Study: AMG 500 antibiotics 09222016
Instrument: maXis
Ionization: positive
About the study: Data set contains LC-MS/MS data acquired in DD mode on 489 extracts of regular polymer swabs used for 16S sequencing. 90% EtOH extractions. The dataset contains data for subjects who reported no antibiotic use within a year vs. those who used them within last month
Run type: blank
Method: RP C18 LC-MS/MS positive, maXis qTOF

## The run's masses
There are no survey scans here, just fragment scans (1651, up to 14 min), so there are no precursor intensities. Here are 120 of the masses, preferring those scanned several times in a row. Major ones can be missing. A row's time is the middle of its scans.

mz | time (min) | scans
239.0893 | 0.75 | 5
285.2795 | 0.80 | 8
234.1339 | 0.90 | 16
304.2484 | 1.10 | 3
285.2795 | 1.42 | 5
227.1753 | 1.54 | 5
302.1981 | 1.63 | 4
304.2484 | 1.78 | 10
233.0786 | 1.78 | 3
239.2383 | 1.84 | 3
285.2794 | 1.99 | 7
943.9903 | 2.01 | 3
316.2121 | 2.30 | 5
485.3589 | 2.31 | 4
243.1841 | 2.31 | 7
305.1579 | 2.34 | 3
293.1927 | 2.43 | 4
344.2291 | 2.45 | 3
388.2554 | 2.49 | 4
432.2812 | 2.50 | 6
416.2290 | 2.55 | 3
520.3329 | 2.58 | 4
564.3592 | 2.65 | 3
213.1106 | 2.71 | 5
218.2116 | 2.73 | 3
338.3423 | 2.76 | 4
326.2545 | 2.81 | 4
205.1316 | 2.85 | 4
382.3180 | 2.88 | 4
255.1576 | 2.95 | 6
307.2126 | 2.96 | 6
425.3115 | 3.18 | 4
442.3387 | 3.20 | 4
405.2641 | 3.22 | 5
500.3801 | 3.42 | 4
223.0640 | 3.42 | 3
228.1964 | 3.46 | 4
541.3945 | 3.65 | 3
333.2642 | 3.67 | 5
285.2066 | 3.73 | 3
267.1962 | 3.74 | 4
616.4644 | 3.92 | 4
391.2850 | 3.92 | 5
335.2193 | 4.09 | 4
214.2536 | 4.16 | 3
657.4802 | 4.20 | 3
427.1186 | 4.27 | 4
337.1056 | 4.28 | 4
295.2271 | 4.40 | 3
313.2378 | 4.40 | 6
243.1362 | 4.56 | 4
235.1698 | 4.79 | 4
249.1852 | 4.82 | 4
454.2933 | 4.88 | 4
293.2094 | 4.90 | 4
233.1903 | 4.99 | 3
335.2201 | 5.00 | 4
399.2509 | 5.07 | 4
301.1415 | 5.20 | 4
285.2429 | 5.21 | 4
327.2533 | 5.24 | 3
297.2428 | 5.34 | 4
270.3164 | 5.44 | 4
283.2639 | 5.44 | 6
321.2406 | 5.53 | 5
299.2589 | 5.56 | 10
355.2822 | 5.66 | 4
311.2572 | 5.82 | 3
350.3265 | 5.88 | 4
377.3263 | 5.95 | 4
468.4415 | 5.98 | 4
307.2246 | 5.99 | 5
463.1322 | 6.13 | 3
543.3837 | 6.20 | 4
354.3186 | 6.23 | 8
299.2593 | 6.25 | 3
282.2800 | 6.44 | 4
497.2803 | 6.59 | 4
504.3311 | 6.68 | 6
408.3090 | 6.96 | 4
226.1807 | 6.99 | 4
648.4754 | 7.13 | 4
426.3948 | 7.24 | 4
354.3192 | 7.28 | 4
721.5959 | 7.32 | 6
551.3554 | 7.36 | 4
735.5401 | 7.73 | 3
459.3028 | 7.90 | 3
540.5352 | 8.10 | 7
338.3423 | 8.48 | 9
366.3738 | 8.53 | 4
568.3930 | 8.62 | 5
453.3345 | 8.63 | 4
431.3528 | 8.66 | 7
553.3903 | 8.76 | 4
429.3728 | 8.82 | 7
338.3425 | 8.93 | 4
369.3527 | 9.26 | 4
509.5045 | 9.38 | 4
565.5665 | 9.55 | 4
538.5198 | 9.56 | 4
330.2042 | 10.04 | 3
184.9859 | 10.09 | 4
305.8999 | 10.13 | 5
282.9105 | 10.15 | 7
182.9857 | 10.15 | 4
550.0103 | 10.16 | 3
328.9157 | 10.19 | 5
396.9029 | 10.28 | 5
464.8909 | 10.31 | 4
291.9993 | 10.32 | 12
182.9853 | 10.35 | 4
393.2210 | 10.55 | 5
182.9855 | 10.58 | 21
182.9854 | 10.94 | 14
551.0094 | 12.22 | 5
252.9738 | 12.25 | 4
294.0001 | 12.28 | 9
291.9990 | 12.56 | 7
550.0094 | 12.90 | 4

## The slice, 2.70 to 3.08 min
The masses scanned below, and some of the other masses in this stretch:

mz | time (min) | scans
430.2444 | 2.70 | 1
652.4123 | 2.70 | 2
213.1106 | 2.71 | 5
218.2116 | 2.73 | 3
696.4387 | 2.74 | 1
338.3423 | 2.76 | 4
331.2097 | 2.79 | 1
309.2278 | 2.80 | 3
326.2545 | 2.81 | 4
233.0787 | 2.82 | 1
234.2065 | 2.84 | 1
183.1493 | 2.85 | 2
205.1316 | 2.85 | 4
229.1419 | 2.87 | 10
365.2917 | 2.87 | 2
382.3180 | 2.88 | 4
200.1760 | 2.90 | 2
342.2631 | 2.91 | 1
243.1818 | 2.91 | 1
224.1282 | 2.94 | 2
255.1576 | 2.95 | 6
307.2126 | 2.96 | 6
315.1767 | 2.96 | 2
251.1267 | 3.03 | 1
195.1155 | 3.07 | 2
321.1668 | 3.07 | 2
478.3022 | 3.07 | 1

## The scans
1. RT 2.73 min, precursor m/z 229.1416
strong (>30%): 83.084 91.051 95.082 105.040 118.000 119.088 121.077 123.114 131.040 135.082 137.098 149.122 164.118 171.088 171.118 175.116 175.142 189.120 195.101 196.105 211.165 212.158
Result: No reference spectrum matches. No formula scored well. Precursor loses C6H10O4 to 83.084. By mass alone: 164.118 C9H14N3+, 83.084 C6H11+.

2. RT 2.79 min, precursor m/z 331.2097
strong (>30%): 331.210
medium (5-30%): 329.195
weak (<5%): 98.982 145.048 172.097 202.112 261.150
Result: Ion formula probably C15H32NaO6+. Another ion of the same compound would help confirm this.

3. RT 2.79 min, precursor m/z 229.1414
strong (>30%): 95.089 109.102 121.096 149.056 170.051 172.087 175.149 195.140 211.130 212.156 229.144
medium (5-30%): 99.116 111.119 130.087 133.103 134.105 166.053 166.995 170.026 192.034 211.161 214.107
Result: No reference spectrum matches. No formula scored well. Precursor loses H2O to 211.130. By mass alone: 121.096 C4H13N2O2+.

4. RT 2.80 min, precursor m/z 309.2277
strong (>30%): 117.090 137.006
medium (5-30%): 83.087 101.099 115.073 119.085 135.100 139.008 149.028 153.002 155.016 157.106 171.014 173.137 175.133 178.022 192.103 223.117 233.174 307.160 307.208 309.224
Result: Ion formula probably C15H33O6+. This scan alone may not settle the call. Much of the strong signal is not assigned to this ion.

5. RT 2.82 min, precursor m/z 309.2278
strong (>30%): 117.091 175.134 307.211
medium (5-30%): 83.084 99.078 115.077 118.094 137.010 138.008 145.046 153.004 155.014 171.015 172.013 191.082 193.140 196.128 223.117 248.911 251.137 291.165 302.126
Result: Ion formula probably C15H33O6+.

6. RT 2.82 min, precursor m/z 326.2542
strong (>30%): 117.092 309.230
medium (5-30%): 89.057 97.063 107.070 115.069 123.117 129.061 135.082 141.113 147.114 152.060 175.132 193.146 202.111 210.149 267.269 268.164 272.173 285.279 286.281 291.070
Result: Ion formula probably C15H36NO6+.
Annotated peaks: 210.149 = C12H20NO2+ | 193.146 = C12H19NO+• | 175.132 = C9H19O3+ | 123.117 = C9H15+ | 117.092 = C6H13O2+ | 107.070 = C4H11O3+

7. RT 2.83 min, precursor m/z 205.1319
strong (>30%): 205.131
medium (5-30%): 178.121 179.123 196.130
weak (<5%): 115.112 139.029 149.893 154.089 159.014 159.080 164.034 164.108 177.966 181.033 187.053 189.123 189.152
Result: Ion formula C10H18N2NaO+; adduct and structure open. This scan alone may not settle the call.

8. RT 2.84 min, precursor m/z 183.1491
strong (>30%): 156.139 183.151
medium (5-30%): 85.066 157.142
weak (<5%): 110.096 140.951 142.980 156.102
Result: Likely formula C10H18N2O ([M+H]+, ion C10H19N2O+).
Annotated peaks: 183.151 = precursor | 156.139 = C9H18NO+ | 85.066 = C5H9O+

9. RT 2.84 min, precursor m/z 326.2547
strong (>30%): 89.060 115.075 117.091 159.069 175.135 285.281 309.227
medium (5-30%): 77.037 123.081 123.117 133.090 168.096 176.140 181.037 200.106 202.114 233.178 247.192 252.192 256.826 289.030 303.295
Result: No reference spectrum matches. No formula scored well. Precursor loses NH3 to 309.227. By mass alone: 123.117 C9H15+, 123.081 C8H11O+, 117.091 C6H13O2+, 89.060 C4H9O2+.

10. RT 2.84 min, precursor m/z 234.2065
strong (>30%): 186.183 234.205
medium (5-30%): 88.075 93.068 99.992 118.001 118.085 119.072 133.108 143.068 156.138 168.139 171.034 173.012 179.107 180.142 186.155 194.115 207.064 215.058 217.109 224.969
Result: Ion formula probably C12H28NO3+.

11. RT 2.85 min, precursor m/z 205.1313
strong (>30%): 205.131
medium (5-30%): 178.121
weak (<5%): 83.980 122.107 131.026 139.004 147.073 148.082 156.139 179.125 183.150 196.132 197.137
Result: Appears at about the same time as scan 8, and together they fit one molecule, C10H18N2O, as [M+H]+ there and [M+Na]+ here. So this ion is probably C10H18N2NaO+.
Annotated peaks: 205.131 = precursor | 178.121 = C9H17NNaO+

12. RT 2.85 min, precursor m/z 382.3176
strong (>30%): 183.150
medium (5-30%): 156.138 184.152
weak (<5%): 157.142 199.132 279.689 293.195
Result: Elutes with scan 8, and the two masses fit one molecule, C10H18N2O, as [M+H]+ there and [2M+NH4]+ here. So this ion is probably C20H40N5O2+.
Annotated peaks: 183.150 = C10H19N2O+ | 156.138 = C9H18NO+

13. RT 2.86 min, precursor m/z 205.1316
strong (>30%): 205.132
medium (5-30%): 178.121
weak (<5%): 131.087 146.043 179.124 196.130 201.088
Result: Elutes with scan 8, and together they fit one molecule, C10H18N2O, as [M+H]+ there and [M+Na]+ here. The ion is then C10H18N2NaO+.
Annotated peaks: 205.132 = precursor | 178.121 = C9H17NNaO+

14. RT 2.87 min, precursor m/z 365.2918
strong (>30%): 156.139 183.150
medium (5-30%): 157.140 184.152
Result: Appears at about the same time as scan 8, and the two masses fit one molecule, C10H18N2O, as [M+H]+ there and [2M+H]+ here. The ion is then C20H37N4O2+.
Annotated peaks: 183.150 = C10H19N2O+ | 156.139 = C9H18NO+

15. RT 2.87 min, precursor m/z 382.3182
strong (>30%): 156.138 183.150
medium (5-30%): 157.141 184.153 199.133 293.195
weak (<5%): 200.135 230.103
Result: Appears at about the same time as scan 8, and together they fit one molecule, C10H18N2O, as [M+H]+ there and [2M+NH4]+ here. The ion is then C20H40N5O2+.
Annotated peaks: 183.150 = C10H19N2O+ | 156.138 = C9H18NO+

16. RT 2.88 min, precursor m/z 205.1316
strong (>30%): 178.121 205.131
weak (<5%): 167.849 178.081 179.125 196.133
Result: Comes out with scan 8, and together they fit one molecule, C10H18N2O, as [M+H]+ there and [M+Na]+ here. That would make the ion C10H18N2NaO+.
Annotated peaks: 205.131 = precursor | 178.121 = C9H17NNaO+

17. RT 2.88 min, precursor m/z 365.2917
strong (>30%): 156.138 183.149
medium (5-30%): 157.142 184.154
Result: Comes out with scan 8, and the two masses fit one molecule, C10H18N2O, as [M+H]+ there and [2M+H]+ here. The ion is then C20H37N4O2+.
Annotated peaks: 183.149 = C10H19N2O+ | 156.138 = C9H18NO+

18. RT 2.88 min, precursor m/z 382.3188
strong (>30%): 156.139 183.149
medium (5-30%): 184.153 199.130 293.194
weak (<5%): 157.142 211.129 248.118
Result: Comes out with scan 8, and together they fit one molecule, C10H18N2O, as [M+H]+ there and [2M+NH4]+ here. So this ion is probably C20H40N5O2+.
Annotated peaks: 183.149 = C10H19N2O+ | 156.139 = C9H18NO+

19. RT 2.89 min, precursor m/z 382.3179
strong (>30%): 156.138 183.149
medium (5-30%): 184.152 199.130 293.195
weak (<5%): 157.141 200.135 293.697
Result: Elutes with scan 8, and together they fit one molecule, C10H18N2O, as [M+H]+ there and [2M+NH4]+ here. So this ion is probably C20H40N5O2+.
Annotated peaks: 183.149 = C10H19N2O+ | 156.138 = C9H18NO+

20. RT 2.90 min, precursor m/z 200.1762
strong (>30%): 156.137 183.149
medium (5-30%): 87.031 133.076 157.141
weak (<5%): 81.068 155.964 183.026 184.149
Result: Appears at about the same time as scan 8, and together they fit one molecule, C10H18N2O, as [M+H]+ there and [M+NH4]+ here. The ion is then C10H22N3O+.
Annotated peaks: 183.149 = C10H19N2O+ | 156.137 = C9H18NO+
Chance of each structure for C10H18N2O [M+NH4]+: N-(1-cyano-2-methylpropyl)-2,2-dimethylpropanamide, CC(C)C(C#N)NC(=O)C(C)(C)C, p=0.16 | N-(2-cyanobutan-2-yl)-2,2-dimethylpropanamide, CCC(C)(C#N)NC(=O)C(C)(C)C, p=0.10 | N-(1-cyanobutyl)-2,2-dimethylpropanamide, CCCC(C#N)NC(=O)C(C)(C)C, p=0.06 | N-(1-cyano-2-methylpropyl)-3-methylbutanamide, CC(C)CC(=O)NC(C#N)C(C)C, p=0.05 | other, p=0.63

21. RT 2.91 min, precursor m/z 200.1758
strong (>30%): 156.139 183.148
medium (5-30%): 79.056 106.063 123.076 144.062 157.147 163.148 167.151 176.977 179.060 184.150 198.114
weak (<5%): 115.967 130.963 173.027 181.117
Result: Elutes with scan 8, and together they fit one molecule, C10H18N2O, as [M+H]+ there and [M+NH4]+ here. That would make the ion C10H22N3O+.
Annotated peaks: 183.148 = C10H19N2O+ | 156.139 = C9H18NO+

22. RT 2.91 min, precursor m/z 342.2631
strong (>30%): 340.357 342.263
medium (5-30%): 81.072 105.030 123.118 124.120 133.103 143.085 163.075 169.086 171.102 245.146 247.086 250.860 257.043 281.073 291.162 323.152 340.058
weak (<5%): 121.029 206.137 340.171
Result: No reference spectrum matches. No formula scored well. By mass alone: 171.102 C9H15O3+.

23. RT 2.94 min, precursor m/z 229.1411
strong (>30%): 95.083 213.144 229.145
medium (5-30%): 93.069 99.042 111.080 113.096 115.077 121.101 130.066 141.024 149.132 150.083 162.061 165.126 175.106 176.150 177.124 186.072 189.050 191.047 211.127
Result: The ion at 115.077 would be the monomer if this is a proton-bound dimer. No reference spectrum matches. No formula scored well. Precursor loses CH2O2 + H2O to 165.126. By mass alone: 149.132 C11H17+, 121.101 C9H13+.

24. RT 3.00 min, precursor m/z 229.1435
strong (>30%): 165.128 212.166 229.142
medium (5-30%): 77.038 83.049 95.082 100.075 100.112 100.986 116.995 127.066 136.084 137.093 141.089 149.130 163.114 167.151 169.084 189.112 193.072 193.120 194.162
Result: Ion formula probably C12H21O4+. This scan alone may not settle the call. Much of the strong signal is not assigned to this ion.

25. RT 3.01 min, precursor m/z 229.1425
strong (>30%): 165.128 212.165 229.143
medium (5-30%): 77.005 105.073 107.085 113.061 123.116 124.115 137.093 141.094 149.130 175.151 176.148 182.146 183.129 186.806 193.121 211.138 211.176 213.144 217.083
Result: Ion formula probably C12H21O4+. This scan alone may not settle the call. Much of the strong signal is not assigned to this ion.

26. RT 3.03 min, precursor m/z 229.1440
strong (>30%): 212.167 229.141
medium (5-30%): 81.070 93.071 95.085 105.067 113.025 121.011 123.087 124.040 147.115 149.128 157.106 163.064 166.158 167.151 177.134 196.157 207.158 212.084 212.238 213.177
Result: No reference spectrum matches. No formula scored well. By mass alone: 81.070 C6H9+.

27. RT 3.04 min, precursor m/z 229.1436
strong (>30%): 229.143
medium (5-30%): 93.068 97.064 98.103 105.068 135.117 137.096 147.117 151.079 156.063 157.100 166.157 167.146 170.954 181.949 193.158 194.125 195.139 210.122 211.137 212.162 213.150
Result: Ion formula probably C12H21O4+.

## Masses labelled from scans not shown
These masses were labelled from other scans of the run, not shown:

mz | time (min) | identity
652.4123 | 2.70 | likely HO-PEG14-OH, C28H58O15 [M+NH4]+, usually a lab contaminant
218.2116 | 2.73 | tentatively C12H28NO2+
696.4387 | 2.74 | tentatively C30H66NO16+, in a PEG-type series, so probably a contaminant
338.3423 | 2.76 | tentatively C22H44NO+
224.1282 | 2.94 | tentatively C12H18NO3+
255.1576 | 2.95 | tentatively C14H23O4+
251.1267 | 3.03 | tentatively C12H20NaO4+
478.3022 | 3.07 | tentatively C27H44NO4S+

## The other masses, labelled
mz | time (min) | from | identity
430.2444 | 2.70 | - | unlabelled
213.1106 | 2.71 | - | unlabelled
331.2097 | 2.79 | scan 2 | tentatively C15H32NaO6+
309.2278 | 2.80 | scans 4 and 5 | tentatively C15H33O6+ (the spectrum may be mixed)
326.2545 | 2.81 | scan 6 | tentatively C15H36NO6+
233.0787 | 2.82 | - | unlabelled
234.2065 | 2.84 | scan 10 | tentatively C12H28NO3+
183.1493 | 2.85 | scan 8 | probably C10H18N2O [M+H]+
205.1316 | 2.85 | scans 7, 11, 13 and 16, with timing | probably [M+Na]+ of the molecule that gives 183.1493 (C10H18N2O)
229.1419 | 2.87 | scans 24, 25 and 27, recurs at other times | tentatively C12H21O4+ (the spectrum may be mixed) (perhaps background, or a peak's tail)
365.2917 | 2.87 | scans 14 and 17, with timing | probably [2M+H]+ of the molecule that gives 183.1493 (C10H18N2O)
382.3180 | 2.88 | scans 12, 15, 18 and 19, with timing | probably [2M+NH4]+ of the molecule that gives 183.1493 (C10H18N2O)
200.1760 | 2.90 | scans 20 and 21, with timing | probably [M+NH4]+ of the molecule that gives 183.1493 (C10H18N2O)
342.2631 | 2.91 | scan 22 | unlabelled
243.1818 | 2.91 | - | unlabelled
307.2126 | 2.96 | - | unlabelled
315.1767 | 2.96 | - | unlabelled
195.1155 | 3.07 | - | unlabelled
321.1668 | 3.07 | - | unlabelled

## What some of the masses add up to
- At 2.85 min, 5 masses probably come from one molecule, C10H18N2O: 183.1493 [M+H]+, 205.1316 [M+Na]+, 200.1760 [M+NH4]+, 365.2917 [2M+H]+ and 382.3180 [2M+NH4]+.